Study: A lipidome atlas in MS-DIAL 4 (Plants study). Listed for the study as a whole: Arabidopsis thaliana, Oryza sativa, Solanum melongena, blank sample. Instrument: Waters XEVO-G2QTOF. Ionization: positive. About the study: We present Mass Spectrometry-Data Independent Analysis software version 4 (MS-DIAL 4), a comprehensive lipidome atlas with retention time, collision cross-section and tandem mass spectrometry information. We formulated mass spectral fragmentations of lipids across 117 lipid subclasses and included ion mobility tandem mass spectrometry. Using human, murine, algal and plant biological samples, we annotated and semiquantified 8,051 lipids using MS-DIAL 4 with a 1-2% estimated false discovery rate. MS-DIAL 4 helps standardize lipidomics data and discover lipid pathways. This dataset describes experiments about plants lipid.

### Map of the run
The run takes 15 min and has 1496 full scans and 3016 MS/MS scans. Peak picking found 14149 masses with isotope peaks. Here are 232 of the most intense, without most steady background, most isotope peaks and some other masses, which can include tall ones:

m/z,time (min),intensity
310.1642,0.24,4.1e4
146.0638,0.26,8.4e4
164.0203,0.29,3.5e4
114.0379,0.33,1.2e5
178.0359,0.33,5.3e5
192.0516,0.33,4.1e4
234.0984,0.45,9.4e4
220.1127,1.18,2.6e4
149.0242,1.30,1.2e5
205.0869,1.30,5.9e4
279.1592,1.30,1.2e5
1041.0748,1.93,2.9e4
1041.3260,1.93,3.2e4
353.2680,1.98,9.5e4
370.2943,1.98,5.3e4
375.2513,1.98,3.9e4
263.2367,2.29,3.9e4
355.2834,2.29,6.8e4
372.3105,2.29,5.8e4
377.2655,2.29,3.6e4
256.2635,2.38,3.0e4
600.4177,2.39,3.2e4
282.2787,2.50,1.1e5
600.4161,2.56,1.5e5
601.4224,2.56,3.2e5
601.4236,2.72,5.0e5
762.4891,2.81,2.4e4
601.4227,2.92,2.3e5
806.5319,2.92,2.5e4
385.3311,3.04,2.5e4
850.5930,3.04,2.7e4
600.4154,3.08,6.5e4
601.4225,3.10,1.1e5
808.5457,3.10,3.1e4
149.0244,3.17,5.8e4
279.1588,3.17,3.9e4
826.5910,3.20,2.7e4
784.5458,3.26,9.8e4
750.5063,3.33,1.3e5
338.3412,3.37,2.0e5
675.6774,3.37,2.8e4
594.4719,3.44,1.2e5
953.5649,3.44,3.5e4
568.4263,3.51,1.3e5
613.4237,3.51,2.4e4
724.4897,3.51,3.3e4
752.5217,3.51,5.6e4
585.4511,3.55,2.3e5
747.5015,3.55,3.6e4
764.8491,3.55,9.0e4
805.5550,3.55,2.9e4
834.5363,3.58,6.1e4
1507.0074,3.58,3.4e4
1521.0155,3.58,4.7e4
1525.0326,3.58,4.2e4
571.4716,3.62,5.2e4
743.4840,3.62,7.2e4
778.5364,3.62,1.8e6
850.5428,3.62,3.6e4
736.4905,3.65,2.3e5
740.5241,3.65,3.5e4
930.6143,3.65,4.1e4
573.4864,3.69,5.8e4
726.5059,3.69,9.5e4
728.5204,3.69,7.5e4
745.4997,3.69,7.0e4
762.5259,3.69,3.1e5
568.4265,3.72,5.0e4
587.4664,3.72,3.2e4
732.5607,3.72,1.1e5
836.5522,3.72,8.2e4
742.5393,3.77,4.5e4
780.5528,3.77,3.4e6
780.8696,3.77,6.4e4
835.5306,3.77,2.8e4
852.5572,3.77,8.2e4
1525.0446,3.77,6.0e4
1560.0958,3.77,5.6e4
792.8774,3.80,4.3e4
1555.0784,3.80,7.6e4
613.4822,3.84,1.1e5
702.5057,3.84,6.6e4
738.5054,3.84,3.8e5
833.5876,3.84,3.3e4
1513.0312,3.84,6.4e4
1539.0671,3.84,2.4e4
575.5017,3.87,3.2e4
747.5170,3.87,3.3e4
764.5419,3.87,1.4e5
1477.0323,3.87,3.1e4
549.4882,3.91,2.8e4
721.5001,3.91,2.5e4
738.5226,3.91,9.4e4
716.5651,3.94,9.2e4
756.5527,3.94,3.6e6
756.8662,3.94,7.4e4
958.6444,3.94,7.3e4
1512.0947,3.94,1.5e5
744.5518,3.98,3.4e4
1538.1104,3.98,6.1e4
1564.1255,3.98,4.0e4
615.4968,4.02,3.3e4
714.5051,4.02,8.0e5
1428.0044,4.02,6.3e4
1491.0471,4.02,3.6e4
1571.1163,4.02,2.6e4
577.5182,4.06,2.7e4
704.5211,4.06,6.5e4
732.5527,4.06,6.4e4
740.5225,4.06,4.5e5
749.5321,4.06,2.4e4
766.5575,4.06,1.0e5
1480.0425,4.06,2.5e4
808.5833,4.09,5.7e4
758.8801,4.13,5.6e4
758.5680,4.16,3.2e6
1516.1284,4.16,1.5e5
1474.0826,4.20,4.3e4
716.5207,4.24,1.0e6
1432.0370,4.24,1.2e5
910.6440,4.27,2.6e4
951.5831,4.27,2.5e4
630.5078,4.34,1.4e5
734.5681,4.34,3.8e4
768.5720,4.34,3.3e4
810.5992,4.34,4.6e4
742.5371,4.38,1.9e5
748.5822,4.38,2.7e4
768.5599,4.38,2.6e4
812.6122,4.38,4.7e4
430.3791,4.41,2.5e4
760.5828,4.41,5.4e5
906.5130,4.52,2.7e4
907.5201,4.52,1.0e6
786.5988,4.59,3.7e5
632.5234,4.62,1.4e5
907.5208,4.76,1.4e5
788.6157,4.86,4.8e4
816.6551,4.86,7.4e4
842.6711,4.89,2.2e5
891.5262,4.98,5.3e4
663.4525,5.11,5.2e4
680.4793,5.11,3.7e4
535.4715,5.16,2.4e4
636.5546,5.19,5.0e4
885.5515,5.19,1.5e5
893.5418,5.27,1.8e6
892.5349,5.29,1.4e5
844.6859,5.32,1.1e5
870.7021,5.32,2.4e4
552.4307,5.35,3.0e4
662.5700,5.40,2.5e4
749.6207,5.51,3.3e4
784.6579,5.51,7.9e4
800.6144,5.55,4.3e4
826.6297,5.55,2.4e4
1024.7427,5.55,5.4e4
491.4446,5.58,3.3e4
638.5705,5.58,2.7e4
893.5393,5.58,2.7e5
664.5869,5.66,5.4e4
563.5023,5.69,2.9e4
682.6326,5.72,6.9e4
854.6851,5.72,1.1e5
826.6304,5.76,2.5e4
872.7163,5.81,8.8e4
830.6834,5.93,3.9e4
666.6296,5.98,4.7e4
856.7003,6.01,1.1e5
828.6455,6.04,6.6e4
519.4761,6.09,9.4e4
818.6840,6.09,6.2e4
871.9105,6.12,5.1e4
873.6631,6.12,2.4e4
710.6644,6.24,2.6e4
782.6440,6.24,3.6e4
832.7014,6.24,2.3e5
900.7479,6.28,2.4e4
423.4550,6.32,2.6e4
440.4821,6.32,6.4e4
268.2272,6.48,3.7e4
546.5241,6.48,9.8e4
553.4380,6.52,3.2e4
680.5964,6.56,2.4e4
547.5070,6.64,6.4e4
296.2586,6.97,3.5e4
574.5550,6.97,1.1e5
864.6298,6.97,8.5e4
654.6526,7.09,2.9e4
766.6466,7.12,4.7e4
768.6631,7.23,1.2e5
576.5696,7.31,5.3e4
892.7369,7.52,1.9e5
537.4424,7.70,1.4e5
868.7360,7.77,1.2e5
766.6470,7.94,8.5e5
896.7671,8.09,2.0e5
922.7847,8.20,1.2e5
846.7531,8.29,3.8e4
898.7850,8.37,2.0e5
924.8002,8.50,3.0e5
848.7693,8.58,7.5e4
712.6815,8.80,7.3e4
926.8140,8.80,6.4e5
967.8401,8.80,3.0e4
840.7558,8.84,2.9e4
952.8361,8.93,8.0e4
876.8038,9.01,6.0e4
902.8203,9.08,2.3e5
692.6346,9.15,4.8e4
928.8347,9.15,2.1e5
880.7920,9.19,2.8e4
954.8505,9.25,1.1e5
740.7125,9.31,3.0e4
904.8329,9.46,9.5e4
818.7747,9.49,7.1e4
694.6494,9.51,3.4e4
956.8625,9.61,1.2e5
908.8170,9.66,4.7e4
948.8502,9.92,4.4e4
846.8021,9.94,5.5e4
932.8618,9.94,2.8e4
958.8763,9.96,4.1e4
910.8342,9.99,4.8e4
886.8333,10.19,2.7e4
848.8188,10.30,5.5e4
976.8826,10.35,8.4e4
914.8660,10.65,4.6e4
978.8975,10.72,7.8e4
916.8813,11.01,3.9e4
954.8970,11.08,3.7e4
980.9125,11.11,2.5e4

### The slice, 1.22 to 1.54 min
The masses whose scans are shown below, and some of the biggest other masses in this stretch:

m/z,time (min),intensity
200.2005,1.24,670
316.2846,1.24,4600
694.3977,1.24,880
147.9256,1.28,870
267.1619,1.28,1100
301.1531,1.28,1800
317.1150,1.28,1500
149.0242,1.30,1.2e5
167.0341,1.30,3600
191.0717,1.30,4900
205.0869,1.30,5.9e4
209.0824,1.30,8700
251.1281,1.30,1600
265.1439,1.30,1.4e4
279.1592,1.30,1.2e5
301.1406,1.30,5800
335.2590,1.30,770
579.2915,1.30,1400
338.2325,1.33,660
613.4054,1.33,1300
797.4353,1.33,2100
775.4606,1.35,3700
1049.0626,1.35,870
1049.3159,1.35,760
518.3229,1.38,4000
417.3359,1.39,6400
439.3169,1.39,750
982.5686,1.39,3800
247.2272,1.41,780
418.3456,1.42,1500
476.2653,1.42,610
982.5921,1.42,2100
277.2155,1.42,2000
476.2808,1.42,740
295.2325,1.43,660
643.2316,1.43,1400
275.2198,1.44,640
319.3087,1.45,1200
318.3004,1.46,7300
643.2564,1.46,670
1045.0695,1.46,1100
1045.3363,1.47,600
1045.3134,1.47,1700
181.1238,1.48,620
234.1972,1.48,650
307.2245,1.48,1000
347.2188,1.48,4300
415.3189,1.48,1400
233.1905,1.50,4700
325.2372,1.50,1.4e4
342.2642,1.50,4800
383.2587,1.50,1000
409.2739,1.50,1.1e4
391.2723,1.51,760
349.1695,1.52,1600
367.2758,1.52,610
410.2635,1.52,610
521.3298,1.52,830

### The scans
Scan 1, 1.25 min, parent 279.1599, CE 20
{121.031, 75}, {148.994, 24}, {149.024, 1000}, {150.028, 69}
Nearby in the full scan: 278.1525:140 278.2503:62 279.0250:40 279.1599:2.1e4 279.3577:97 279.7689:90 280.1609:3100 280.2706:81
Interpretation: Likely formula C16H22O4 ([M+H]+, ion C16H23O4+). (p = 1.00). Class: Benzene and substituted derivatives.
Peak assignments: 149.024 C8H5O3+

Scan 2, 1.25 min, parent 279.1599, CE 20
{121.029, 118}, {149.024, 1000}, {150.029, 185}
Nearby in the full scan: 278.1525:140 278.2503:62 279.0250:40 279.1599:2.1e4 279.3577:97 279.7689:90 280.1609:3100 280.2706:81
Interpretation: Likely formula C16H22O4 ([M+H]+, ion C16H23O4+). (p = 0.71). Class: Benzene and substituted derivatives.
Peak assignments: 121.029 C7H5O2+; 149.024 C8H5O3+

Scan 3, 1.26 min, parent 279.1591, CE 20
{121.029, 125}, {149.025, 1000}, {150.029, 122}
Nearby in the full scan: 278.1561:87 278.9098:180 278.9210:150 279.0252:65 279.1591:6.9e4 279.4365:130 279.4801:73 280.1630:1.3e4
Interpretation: Likely formula C16H22O4 ([M+H]+, ion C16H23O4+). (p = 0.71). Class: Benzene and substituted derivatives.
Peak assignments: 121.029 C7H5O2+; 149.025 C8H5O3+

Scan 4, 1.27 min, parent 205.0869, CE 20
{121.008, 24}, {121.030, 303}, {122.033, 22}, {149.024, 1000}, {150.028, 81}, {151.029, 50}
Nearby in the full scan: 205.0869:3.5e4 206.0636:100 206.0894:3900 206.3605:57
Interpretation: Tentatively Monobutyl phthalate, CCCCOC(=O)c1ccccc1C(=O)O (C12H14O4, [M+H-H2O]+). (p = 0.70). Class: Benzene and substituted derivatives. A better scan would help confirm this.
Structure candidates for C12H14O4 [M+H-H2O]+, most likely first: 70% Monobutyl phthalate, CCCCOC(=O)c1ccccc1C(=O)O; 30% not listed
Peak assignments: 149.024 C8H5O3+

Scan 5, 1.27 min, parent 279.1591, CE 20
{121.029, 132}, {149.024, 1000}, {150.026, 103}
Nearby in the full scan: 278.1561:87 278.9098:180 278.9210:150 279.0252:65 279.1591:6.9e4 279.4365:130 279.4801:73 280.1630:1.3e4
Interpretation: Likely formula C16H22O4 ([M+H]+, ion C16H23O4+). (p = 0.77). Class: Benzene and substituted derivatives.
Peak assignments: 121.029 C7H5O2+; 149.024 C8H5O3+

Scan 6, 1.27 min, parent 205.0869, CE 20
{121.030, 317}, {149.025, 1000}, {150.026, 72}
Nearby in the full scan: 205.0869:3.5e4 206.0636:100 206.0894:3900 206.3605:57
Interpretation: The ion is C12H13O3+. (p = 0.99).
Structure candidates for C12H14O4 [M+H-H2O]+, most likely first: 42% Monobutyl phthalate, CCCCOC(=O)c1ccccc1C(=O)O; 58% not listed
Peak assignments: 121.030 C7H5O2+; 149.025 C8H5O3+

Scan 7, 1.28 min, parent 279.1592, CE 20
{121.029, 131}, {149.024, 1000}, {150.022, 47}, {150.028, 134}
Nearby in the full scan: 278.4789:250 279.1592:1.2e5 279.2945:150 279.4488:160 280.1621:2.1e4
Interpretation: Likely formula C16H22O4 ([M+H]+, ion C16H23O4+). (p = 0.84). Class: Benzene and substituted derivatives.
Peak assignments: 121.029 C7H5O2+; 149.024 C8H5O3+

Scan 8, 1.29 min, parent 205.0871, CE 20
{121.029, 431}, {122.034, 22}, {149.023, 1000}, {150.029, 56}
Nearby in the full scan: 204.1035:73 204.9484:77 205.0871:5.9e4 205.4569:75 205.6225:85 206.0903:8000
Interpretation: The ion is C12H13O3+. (p = 0.99).
Structure candidates for C12H14O4 [M+H-H2O]+, most likely first: 42% Monobutyl phthalate, CCCCOC(=O)c1ccccc1C(=O)O; 58% not listed
Peak assignments: 121.029 C7H5O2+; 149.023 C8H5O3+

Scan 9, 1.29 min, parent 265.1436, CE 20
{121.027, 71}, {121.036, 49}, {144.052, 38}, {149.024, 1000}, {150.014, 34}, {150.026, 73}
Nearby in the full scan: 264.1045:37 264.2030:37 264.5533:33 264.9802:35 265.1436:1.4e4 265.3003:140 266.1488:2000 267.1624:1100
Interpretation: Tentative formulas, best first: C15H21O4+ 0.57. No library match.

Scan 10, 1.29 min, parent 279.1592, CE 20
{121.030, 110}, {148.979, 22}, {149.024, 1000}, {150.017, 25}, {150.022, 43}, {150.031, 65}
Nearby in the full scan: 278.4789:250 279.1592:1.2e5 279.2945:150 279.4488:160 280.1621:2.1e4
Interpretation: Likely formula C16H22O4 ([M+H]+, ion C16H23O4+). (p = 0.81). Class: Benzene and substituted derivatives.
Peak assignments: 121.030 C7H5O2+; 149.024 C8H5O3+

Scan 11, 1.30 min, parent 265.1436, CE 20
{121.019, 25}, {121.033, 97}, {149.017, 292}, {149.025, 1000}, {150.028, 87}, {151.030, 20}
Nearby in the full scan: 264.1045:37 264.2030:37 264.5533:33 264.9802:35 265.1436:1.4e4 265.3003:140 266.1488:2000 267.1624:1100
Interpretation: Tentative formulas, best first: C15H21O4+ 0.44. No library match.

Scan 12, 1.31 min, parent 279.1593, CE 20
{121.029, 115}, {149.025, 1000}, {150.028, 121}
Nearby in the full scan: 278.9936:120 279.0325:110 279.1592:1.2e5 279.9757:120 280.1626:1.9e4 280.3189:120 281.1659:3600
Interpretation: Likely formula C16H22O4 ([M+H]+, ion C16H23O4+). (p = 0.77). Class: Benzene and substituted derivatives.
Structure candidates for C16H22O4 [M+H]+, most likely first: 41% Dibutyl phthalate, CCCCOC(=O)c1ccccc1C(=O)OCCCC; 4% Octyl hydrogen phthalate, CCCCCCCCOC(=O)c1ccccc1C(=O)O; 4% Diisobutyl phthalate, CC(C)COC(=O)c1ccccc1C(=O)OCC(C)C; 51% not listed
Peak assignments: 121.029 C7H5O2+; 149.025 C8H5O3+

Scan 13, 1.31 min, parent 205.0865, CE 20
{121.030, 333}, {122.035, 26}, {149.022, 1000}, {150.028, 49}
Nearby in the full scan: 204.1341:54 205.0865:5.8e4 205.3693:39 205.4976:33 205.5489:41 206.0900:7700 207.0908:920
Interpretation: The ion is C12H13O3+. A better scan would help confirm this.

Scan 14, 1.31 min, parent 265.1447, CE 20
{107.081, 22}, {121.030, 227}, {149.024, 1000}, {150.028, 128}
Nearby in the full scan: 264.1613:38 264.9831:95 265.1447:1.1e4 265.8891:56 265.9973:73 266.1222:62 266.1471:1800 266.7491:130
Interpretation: Likely formula C15H20O4 ([M+H]+, ion C15H21O4+). (p = 1.00). Class: Benzene and substituted derivatives.
Peak assignments: 149.024 C8H5O3+

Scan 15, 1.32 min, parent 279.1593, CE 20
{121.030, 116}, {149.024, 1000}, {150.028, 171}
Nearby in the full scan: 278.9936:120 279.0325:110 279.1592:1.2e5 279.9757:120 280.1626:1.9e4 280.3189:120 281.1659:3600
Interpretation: Likely formula C16H22O4 ([M+H]+, ion C16H23O4+). (p = 0.77). Class: Benzene and substituted derivatives.
Structure candidates for C16H22O4 [M+H]+, most likely first: 41% Dibutyl phthalate, CCCCOC(=O)c1ccccc1C(=O)OCCCC; 4% Diisobutyl phthalate, CC(C)COC(=O)c1ccccc1C(=O)OCC(C)C; 4% Octyl hydrogen phthalate, CCCCCCCCOC(=O)c1ccccc1C(=O)O; 51% not listed
Peak assignments: 149.024 C8H5O3+

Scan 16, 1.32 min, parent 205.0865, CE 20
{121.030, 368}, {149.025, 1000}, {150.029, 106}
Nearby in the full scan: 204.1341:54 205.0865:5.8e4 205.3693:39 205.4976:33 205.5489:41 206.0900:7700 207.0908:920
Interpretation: The ion is C12H13O3+. A better scan would help confirm this. Some main peaks are unassigned, so the spectrum may be mixed.

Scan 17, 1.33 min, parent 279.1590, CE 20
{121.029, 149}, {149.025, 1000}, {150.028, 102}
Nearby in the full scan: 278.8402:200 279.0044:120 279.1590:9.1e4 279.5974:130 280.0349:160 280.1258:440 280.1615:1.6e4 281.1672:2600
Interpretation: The ion is C16H23O4+. A better scan would help confirm this. Some main peaks are unassigned, so the spectrum may be mixed.

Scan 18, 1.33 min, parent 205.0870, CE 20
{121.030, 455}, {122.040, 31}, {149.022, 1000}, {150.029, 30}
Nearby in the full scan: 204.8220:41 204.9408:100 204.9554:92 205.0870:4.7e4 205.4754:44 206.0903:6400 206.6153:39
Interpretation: The ion is C12H13O3+.

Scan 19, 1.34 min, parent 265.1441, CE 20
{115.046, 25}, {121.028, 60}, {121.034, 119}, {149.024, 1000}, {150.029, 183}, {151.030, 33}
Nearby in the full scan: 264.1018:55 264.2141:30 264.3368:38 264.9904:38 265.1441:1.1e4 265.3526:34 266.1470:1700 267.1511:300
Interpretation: Tentative formulas, best first: C15H21O4+ 0.16. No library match.

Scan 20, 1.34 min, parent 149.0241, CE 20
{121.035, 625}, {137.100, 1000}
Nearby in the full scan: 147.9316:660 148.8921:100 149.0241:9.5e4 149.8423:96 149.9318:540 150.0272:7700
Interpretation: Appears at about the same time as scan 1, which has this ion among its fragments, so it may be a piece formed before the scan. Going by this scan only: The ion is C8H5O3+. Possibly formed in the source. Some main peaks are unassigned, so the spectrum may be mixed.

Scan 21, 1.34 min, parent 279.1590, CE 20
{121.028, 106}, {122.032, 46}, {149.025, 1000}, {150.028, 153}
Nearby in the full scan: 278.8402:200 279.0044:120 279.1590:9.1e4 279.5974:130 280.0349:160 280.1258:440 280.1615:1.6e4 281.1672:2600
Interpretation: Likely formula C16H22O4 ([M+H]+, ion C16H23O4+). (p = 0.77). Class: Benzene and substituted derivatives.
Peak assignments: 121.028 C7H5O2+; 149.025 C8H5O3+

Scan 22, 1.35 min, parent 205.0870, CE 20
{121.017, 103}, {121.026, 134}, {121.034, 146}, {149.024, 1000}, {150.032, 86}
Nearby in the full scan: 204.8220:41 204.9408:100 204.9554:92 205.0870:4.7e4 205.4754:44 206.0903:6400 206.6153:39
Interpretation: Likely Monobutyl phthalate, CCCCOC(=O)c1ccccc1C(=O)O (C12H14O4, [M+H-H2O]+). (p = 0.74). Class: Benzene and substituted derivatives. A better scan would help confirm this.
Structure candidates for C12H14O4 [M+H-H2O]+, most likely first: 74% Monobutyl phthalate, CCCCOC(=O)c1ccccc1C(=O)O; 26% not listed
Peak assignments: 149.024 C8H5O3+ (*C(=O)c1ccccc1C(=O)O)

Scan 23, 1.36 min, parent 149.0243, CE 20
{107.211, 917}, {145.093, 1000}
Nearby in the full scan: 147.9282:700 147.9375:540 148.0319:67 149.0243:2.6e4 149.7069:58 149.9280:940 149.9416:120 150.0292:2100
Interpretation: Comes out with scan 1, which has this ion among its fragments, so it may be a piece formed before the scan. Without that clue: The ion is C8H5O3+. Possibly formed in the source. Some main peaks are unassigned, so the spectrum may be mixed.

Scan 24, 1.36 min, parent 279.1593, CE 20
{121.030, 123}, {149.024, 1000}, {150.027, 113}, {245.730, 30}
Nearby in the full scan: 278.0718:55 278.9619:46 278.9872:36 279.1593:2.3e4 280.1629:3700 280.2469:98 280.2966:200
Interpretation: Likely formula C16H22O4 ([M+H]+, ion C16H23O4+). (p = 0.70). Class: Benzene and substituted derivatives.
Structure candidates for C16H22O4 [M+H]+, most likely first: 49% Dibutyl phthalate, CCCCOC(=O)c1ccccc1C(=O)OCCCC; 3% Diisobutyl phthalate, CC(C)COC(=O)c1ccccc1C(=O)OCC(C)C; 48% not listed
Peak assignments: 149.024 C8H5O3+

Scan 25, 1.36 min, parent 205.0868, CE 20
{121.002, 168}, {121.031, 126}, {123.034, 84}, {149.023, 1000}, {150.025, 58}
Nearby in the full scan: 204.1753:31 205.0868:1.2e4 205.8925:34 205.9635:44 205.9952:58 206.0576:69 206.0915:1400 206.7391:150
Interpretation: The ion is C12H13O3+. A better scan would help confirm this. (p = 0.97).
Structure candidates for C12H14O4 [M+H-H2O]+, most likely first: 38% Monobutyl phthalate, CCCCOC(=O)c1ccccc1C(=O)O; 62% not listed
Peak assignments: 149.023 C8H5O3+

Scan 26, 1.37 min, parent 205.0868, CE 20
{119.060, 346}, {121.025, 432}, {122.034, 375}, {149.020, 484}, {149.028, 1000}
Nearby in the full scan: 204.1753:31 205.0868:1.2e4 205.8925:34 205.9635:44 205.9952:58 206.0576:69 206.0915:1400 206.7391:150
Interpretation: The ion is C12H13O3+. A better scan would help confirm this. Some main peaks are unassigned, so the spectrum may be mixed.

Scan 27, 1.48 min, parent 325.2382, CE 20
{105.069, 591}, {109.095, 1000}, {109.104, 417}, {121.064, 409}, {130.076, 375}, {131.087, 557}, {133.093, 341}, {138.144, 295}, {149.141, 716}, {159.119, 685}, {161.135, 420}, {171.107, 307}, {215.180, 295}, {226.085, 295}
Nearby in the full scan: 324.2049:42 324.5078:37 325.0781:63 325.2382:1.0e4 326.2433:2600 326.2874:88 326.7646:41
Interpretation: Tentative composition C19H33O4+. A better scan would help confirm this. Some main peaks are unassigned, so the spectrum may be mixed.

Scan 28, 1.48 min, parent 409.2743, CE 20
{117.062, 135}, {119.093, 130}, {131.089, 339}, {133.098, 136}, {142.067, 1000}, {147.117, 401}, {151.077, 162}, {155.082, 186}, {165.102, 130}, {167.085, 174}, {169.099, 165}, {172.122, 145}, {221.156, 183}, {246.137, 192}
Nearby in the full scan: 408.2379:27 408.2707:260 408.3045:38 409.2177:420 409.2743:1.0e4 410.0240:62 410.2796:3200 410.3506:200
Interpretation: Fragments with one fitting formula: 147.117 C11H15+. No formula scored well. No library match.

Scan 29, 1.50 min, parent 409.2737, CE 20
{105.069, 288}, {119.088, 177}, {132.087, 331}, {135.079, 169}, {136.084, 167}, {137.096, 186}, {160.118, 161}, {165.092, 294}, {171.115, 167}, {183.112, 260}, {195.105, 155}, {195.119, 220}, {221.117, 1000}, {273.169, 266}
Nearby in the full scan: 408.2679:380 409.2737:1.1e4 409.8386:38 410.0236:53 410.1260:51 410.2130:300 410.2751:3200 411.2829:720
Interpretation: Tentative composition C27H37O3+.

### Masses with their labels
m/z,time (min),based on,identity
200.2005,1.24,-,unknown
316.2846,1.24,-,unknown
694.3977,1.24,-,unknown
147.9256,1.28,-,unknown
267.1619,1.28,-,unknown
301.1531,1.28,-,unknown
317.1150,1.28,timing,probably [M+K]+ of the molecule that gives 279.1592 (C16H22O4)
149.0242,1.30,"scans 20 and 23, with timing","C8H5O3+, probably an in-source fragment of the molecule that gives 279.1592 (C16H22O4)"
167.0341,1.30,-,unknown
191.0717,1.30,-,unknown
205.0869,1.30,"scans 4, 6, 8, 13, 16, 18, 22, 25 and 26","likely Monobutyl phthalate, C12H14O4 [M+H-H2O]+, usually a lab contaminant"
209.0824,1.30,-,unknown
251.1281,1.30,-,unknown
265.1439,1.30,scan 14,probably C15H20O4 [M+H]+
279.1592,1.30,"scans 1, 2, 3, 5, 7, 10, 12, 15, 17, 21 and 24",probably C16H22O4 [M+H]+
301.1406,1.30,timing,probably [M+Na]+ of the molecule that gives 279.1592 (C16H22O4)
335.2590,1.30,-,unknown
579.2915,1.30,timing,probably [2M+Na]+ of the molecule that gives 279.1592 (C16H22O4)
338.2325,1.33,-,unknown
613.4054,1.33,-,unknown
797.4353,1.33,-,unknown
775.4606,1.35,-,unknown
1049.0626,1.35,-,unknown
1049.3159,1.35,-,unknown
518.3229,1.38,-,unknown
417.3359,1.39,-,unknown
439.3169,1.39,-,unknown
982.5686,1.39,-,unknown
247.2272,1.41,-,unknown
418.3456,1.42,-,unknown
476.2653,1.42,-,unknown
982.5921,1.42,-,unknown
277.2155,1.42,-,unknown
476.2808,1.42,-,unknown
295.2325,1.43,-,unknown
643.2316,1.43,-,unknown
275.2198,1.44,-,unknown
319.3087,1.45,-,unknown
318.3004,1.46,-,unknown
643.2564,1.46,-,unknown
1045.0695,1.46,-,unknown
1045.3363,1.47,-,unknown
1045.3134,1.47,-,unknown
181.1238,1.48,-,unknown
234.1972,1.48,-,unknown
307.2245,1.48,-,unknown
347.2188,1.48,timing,probably [M+Na]+ of the molecule that gives 325.2372 (tentatively C19H32O4)
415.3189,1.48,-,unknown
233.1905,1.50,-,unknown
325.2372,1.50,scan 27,"tentatively C19H33O4+ (the spectrum may be mixed), which with 347.2188 and 342.2642 fits [M+H]+ of C19H32O4"
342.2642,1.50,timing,probably [M+NH4]+ of the molecule that gives 325.2372 (tentatively C19H32O4)
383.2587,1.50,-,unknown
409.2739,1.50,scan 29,tentatively C27H37O3+
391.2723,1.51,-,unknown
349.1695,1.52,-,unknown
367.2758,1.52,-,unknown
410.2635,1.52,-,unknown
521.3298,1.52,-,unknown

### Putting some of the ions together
- At 1.30 min, 5 masses probably come from one molecule, C16H22O4: 279.1592 [M+H]+, 301.1406 [M+Na]+, 317.1150 [M+K]+, 579.2915 [2M+Na]+ and 149.0242 fragment.
- At 1.50 min, 3 masses probably come from one molecule, C19H32O4: 325.2372 [M+H]+, 347.2188 [M+Na]+ and 342.2642 [M+NH4]+.